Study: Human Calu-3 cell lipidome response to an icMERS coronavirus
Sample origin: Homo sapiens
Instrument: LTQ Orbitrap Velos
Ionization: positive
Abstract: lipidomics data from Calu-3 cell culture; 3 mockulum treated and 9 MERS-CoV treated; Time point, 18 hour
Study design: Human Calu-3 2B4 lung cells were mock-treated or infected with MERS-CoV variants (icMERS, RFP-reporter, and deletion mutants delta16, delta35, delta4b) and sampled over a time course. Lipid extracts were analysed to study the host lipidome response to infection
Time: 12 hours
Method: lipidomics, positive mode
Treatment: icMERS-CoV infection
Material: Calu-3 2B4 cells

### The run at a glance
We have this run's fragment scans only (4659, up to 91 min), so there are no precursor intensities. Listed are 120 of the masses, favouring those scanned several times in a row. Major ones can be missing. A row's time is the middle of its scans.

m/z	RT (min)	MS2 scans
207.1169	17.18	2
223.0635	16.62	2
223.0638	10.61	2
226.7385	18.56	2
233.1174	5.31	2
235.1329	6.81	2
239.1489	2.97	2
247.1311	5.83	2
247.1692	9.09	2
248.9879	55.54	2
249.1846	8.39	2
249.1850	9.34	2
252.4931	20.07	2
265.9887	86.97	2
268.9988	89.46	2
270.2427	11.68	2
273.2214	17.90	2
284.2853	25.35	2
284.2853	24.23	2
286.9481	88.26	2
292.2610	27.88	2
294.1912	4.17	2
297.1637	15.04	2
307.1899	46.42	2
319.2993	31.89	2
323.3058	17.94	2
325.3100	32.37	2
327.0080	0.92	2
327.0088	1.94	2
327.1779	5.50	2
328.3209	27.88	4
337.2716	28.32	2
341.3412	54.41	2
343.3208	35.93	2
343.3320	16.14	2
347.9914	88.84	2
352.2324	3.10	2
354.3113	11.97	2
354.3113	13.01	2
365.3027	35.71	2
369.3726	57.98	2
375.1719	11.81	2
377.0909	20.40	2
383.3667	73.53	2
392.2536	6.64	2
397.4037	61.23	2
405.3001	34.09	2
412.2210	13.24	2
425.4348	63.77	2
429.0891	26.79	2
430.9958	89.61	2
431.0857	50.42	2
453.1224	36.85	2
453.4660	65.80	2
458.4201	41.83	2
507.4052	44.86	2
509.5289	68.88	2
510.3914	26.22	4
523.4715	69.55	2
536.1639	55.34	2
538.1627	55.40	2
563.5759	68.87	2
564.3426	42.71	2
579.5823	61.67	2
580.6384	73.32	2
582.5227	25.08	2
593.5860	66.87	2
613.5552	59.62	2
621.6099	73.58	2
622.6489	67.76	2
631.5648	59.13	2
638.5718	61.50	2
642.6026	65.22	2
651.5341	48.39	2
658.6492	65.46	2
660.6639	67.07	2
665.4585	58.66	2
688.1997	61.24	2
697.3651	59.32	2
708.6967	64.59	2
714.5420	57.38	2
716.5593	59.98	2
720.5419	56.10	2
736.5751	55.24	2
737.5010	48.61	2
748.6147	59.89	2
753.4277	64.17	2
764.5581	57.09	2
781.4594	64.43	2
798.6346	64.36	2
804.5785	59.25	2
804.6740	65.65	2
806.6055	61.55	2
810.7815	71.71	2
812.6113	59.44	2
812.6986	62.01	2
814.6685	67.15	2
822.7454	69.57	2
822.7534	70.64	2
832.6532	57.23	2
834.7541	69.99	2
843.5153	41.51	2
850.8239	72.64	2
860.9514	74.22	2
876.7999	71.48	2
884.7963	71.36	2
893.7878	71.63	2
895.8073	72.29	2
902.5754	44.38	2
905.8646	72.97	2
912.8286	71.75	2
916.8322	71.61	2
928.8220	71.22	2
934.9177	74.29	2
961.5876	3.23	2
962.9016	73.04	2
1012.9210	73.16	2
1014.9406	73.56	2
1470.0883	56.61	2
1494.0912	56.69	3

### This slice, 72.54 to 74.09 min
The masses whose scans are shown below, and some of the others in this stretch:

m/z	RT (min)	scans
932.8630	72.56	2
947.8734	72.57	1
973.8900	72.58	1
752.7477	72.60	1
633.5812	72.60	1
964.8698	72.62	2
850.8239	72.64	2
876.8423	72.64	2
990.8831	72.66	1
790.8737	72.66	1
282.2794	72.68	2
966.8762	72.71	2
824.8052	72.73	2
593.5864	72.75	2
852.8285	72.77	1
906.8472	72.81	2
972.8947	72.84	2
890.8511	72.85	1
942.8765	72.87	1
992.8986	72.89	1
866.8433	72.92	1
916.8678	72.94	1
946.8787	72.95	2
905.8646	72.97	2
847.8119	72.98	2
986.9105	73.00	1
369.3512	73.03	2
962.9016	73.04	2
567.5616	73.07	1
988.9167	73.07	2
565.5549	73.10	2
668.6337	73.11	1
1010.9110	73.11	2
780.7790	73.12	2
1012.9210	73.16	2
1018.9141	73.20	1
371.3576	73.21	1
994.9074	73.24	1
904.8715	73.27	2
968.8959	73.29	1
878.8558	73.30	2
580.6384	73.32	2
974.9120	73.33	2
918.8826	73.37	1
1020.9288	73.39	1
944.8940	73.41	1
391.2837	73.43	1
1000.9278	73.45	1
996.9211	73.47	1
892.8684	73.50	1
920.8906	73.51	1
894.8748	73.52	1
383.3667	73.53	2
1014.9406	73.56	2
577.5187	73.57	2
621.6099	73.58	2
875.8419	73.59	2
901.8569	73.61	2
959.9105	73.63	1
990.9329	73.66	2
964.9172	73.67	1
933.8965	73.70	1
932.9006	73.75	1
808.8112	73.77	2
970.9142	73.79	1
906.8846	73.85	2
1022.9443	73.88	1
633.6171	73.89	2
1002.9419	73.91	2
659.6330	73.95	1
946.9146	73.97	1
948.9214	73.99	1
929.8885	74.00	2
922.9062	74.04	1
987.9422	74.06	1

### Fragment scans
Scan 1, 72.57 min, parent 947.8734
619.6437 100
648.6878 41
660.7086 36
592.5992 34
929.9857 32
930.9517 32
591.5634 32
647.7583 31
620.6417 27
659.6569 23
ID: Ion formula probably C59H115N2O6+. Another ion of the same compound would help confirm this.

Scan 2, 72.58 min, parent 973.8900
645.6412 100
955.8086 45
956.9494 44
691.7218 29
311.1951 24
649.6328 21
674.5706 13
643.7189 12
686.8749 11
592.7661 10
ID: Ion formula probably C61H117N2O6+. Another ion of the same compound would help confirm this.

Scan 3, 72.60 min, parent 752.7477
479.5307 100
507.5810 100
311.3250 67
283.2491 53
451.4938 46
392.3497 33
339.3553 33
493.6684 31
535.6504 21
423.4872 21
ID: Ion formula probably C48H98NO4+. A better scan would help confirm this.

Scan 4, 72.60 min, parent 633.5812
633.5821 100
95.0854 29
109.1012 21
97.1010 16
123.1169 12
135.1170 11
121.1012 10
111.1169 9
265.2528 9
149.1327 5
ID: Ion formula probably C41H77O4+.
Annotated peaks:
  633.5821 = C41H77O4+ precursor
  265.2528 = C18H33O+
  149.1327 = C11H17+
  135.1170 = C10H15+
  123.1169 = C9H15+
  121.1012 = C9H13+
  111.1169 = C8H15+
  109.1012 = C8H13+
  97.1010 = C7H13+
  95.0854 = C7H11+

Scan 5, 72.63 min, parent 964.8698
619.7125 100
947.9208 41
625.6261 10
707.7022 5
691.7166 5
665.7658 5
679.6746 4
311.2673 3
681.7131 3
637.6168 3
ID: Ion formula probably C63H114NO5+.
Annotated peaks:
  679.6746 = C48H87O+
  625.6261 = C44H81O+
  619.7125 = C44H91+

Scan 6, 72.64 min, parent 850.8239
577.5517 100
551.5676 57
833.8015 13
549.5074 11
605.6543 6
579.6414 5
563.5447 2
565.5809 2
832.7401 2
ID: Ion formula probably C54H108NO5+. A better scan would help confirm this.

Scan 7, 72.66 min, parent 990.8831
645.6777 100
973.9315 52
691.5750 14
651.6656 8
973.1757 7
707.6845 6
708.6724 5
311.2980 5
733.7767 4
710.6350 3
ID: Ion formula probably C65H116NO5+. A better scan would help confirm this.
Annotated peaks:
  733.7767 = C50H101O2+
  651.6656 = C43H87O3+

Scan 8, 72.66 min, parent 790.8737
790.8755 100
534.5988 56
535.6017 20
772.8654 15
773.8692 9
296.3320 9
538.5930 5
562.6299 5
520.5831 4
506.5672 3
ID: Tentatively N,N-dioctadecyloctadecan-1-amine oxide, CCCCCCCCCCCCCCCCCC[N+]([O-])(CCCCCCCCCCCCCCCCCC)CCCCCCCCCCCCCCCCCC or a related isomer (C54H111NO, [M+H]+).
Annotated peaks:
  790.8755 = C54H112NO+ precursor
  772.8654 = C54H110N+ (loss of H2O)
  562.6299 = C39H80N+
  538.5930 = C36H76NO+
  534.5988 = C37H76N+
  520.5831 = C36H74N+
  506.5672 = C35H72N+
  296.3320 = C20H42N+

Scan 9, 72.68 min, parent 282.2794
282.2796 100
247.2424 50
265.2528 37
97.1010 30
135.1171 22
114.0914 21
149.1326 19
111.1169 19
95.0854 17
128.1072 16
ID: FA 18:1 amide, C18H35NO, [M+H]+ (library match). Class: fatty acid amide.
Annotated peaks:
  282.2796 = C18H36NO+ precursor
  265.2528 = C18H33O+ (loss of NH3)
  247.2424 = C18H31+ (loss of H2O + NH3)
  149.1326 = C11H17+
  135.1171 = C10H15+
  128.1072 = C7H14NO+ (loss of C11H22)
  114.0914 = C6H12NO+ (loss of C12H24)
  111.1169 = C8H15+ (loss of C10H21NO)
  97.1010 = C7H13+ (loss of C11H23NO)
  95.0854 = C7H11+ (loss of C11H25NO)

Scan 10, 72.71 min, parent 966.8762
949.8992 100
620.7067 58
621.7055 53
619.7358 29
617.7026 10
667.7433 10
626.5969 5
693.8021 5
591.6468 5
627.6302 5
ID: Ion formula probably C63H114NO5+. The selected precursor is its M+2 isotope peak.

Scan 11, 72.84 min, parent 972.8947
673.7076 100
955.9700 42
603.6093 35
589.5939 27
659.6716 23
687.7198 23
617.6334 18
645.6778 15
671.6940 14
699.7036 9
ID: Composition C62H118NO6+; not identified further. Likely class: Glycerolipids.
Annotated peaks:
  699.7036 = C48H91O2+
  659.6716 = C45H87O2+
  603.6093 = C41H79O2+
  589.5939 = C40H77O2+

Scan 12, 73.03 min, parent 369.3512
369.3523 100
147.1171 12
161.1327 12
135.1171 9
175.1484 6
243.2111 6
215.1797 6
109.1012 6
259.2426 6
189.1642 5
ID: Composition C27H45+; not identified further. Likely class: Steroids and steroid derivatives.
Annotated peaks:
  369.3523 = C27H45+ precursor
  259.2426 = C19H31+ (loss of C8H14)
  243.2111 = C18H27+ (loss of C9H18)
  215.1797 = C16H23+ (loss of C11H22)
  189.1642 = C14H21+ (loss of C13H24)
  175.1484 = C13H19+ (loss of C14H26)
  161.1327 = C12H17+
  147.1171 = C11H15+
  135.1171 = C10H15+
  109.1012 = C8H13+

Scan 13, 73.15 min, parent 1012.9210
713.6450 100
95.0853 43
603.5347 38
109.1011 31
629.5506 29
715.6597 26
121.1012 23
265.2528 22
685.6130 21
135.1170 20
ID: Level 3: TG 62:4 | C65H118O6 | [M+NH4]+.
Annotated peaks:
  715.6597 = C47H87O4+
  713.6450 = C47H85O4+
  685.6130 = C45H81O4+
  629.5506 = C41H73O4+
  603.5347 = C39H71O4+
  265.2528 = C18H33O+
  135.1170 = C10H15+
  121.1012 = C9H13+
  109.1011 = C8H13+
  95.0853 = C7H11+

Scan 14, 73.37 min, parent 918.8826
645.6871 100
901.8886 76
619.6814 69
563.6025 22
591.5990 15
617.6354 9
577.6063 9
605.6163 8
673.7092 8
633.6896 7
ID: Ion formula probably C59H116NO5+. A better scan would help confirm this.

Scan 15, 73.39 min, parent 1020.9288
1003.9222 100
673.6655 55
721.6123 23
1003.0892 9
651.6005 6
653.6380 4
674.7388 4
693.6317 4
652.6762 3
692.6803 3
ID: Ion formula probably C67H122NO5+. A better scan would help confirm this.

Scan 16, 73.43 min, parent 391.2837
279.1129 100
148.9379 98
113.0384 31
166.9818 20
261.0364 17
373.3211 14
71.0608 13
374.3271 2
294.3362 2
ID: Fragments with one fitting formula: 113.0384 C9H5+, 71.0608 C3H7N2+.

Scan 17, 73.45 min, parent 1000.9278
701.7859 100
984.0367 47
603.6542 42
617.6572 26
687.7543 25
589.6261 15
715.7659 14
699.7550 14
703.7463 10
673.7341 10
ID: Ion formula probably C64H122NO6+. A better scan would help confirm this.

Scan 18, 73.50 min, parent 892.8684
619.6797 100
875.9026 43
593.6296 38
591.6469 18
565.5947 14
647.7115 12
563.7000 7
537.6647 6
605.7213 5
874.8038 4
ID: Ion formula probably C57H114NO5+.

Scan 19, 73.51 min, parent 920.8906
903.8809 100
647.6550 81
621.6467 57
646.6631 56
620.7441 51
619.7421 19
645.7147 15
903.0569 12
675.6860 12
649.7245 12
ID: Ion formula probably C59H116NO5+. The selected precursor is its M+2 isotope peak.

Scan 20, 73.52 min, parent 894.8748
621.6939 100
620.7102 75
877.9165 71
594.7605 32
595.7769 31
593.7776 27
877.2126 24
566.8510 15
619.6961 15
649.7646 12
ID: Ion formula probably C57H114NO5+. The selected precursor is its M+2 isotope peak.

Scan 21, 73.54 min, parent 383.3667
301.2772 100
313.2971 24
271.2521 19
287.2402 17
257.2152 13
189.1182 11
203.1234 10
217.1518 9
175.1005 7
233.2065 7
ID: Composition C28H47+; not identified further. A better scan would help confirm this. Much of the strong signal is not assigned to this ion.

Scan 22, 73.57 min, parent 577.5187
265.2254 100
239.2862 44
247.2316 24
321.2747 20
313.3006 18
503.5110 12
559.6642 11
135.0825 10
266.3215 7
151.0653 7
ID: Composition C37H69O4+; not identified further. A better scan would help confirm this.

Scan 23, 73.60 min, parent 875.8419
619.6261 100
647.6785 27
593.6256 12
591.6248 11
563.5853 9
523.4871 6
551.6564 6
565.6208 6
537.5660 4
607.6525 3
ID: Ion formula probably C57H111O5+. Another ion of the same compound would help confirm this.

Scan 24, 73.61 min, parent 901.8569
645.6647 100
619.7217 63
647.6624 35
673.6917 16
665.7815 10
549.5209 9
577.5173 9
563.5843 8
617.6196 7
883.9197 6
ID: Composition C59H113O5+; not identified further. A better scan would help confirm this. Much of the strong signal is not assigned to this ion.

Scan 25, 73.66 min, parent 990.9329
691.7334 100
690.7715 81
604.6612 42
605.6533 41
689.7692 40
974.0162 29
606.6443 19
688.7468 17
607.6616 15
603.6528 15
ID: Ion formula probably C63H122NO6+. The selected precursor is its M+2 isotope peak.

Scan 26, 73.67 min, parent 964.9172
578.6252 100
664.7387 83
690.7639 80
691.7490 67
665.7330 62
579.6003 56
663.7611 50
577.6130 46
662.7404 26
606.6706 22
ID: Ion formula probably C61H120NO6+. The selected precursor is its M+2 isotope peak.

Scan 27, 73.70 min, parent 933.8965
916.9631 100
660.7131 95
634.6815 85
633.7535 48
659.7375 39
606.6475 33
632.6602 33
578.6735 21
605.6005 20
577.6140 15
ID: Ion formula probably C59H117N2O5+. A better scan would help confirm this.

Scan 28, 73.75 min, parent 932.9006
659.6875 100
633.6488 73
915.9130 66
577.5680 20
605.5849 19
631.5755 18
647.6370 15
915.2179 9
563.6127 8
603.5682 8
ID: Ion formula probably C60H118NO5+. A better scan would help confirm this.

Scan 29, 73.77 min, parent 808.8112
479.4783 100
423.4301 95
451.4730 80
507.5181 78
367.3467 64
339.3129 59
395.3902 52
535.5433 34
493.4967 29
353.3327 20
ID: Ion formula probably C52H106NO4+. A better scan would help confirm this.

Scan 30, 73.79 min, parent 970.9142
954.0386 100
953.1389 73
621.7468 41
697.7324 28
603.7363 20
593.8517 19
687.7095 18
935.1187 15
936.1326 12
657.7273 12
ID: Ion formula probably C63H120NO5+. A better scan would help confirm this.

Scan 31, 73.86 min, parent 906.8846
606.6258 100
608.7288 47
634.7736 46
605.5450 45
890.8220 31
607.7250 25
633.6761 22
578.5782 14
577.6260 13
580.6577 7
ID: Ion formula probably C58H116NO5+.

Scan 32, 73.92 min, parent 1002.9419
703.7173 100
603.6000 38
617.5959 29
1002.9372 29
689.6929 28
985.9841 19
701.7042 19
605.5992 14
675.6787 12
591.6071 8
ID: Ion formula probably C64H124NO6+. A better scan would help confirm this.

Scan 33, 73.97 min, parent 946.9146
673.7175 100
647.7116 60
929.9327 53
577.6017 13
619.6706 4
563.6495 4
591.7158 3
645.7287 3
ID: Ion formula probably C61H120NO5+. A better scan would help confirm this.

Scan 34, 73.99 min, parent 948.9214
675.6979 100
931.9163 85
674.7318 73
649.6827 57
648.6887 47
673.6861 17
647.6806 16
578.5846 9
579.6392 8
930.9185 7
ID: Ion formula probably C61H120NO5+. The selected precursor is its M+2 isotope peak.

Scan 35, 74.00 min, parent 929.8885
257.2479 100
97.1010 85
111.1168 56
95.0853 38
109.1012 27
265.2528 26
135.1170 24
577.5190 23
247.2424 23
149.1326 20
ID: Ion C61H117O5+, likely [M+H]+ of C61H116O5; structure open.
Annotated peaks:
  577.5190 = C37H69O4+
  265.2528 = C18H33O+
  257.2479 = C16H33O2+
  247.2424 = C18H31+
  149.1326 = C11H17+
  135.1170 = C10H15+
  111.1168 = C8H15+
  109.1012 = C8H13+
  97.1010 = C7H13+
  95.0853 = C7H11+

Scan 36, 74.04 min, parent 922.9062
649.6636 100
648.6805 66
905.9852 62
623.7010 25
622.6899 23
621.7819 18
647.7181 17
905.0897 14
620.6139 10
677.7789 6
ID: Ion formula probably C59H118NO5+. The selected precursor is its M+2 isotope peak.

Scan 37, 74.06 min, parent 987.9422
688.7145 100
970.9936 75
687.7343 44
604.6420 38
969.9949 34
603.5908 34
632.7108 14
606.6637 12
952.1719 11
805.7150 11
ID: Ion formula probably C63H123N2O5+. Another ion of the same compound would help confirm this.

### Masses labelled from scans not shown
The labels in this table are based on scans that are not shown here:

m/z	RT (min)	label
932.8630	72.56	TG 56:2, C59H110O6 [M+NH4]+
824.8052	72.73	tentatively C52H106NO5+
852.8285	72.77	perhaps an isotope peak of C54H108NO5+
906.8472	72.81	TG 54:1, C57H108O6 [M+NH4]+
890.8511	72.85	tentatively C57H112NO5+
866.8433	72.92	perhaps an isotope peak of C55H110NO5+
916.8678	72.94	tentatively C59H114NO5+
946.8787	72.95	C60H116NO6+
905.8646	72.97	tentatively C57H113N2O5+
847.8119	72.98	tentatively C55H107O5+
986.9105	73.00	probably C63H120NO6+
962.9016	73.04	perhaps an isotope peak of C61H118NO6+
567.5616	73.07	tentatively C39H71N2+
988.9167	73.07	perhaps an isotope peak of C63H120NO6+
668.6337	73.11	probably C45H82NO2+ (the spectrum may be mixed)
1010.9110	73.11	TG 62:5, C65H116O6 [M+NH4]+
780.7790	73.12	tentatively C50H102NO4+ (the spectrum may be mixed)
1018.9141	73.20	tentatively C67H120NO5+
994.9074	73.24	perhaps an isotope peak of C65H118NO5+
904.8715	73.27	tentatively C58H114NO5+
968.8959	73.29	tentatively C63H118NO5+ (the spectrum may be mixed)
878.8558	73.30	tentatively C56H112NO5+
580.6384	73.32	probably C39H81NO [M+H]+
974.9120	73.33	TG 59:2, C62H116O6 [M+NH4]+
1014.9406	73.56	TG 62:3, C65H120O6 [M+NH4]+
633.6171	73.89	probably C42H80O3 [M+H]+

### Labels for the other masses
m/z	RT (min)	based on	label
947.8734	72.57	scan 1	tentatively C59H115N2O6+
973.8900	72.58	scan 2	tentatively C61H117N2O6+
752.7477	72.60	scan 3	tentatively C48H98NO4+
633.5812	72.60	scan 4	tentatively C41H77O4+
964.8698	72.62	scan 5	tentatively C63H114NO5+
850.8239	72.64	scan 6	tentatively C54H108NO5+
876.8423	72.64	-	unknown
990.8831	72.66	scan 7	tentatively C65H116NO5+
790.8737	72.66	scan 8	tentatively N,N-dioctadecyloctadecan-1-amine oxide or an isomer, C54H111NO [M+H]+, usually a lab contaminant
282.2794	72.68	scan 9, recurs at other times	putatively FA 18:1 amide, C18H35NO [M+H]+, usually a lab contaminant (perhaps background, or a peak's tail)
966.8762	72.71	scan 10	perhaps an isotope peak of C63H114NO5+
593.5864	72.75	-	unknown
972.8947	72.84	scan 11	C62H118NO6+
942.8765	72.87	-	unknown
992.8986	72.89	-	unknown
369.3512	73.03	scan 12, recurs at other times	C27H45+ (perhaps background, or a peak's tail)
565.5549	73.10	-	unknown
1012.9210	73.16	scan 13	TG 62:4, C65H118O6 [M+NH4]+
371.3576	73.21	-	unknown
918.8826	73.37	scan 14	tentatively C59H116NO5+
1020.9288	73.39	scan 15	tentatively C67H122NO5+
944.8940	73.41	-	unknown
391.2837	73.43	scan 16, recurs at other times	unknown (perhaps background, or a peak's tail)
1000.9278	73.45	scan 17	tentatively C64H122NO6+
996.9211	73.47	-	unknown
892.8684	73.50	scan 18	tentatively C57H114NO5+
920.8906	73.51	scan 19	perhaps an isotope peak of C59H116NO5+
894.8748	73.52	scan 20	perhaps an isotope peak of C57H114NO5+
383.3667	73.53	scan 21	probably C28H47+ (the spectrum may be mixed)
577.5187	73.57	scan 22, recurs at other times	probably C37H69O4+ (perhaps background, or a peak's tail)
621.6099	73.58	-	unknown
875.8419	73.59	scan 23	tentatively C57H111O5+
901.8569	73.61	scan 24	probably C59H113O5+ (the spectrum may be mixed)
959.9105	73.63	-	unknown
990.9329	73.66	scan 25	perhaps an isotope peak of C63H122NO6+
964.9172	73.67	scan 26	perhaps an isotope peak of C61H120NO6+
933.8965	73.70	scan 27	tentatively C59H117N2O5+
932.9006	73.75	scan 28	tentatively C60H118NO5+
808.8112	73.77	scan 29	tentatively C52H106NO4+
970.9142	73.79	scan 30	tentatively C63H120NO5+
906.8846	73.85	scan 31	tentatively C58H116NO5+
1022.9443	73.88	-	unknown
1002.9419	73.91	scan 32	tentatively C64H124NO6+
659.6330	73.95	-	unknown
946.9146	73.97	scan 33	tentatively C61H120NO5+
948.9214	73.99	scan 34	perhaps an isotope peak of C61H120NO5+
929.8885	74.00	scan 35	probably C61H116O5 [M+H]+
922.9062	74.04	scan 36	perhaps an isotope peak of C59H118NO5+
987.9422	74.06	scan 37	tentatively C63H123N2O5+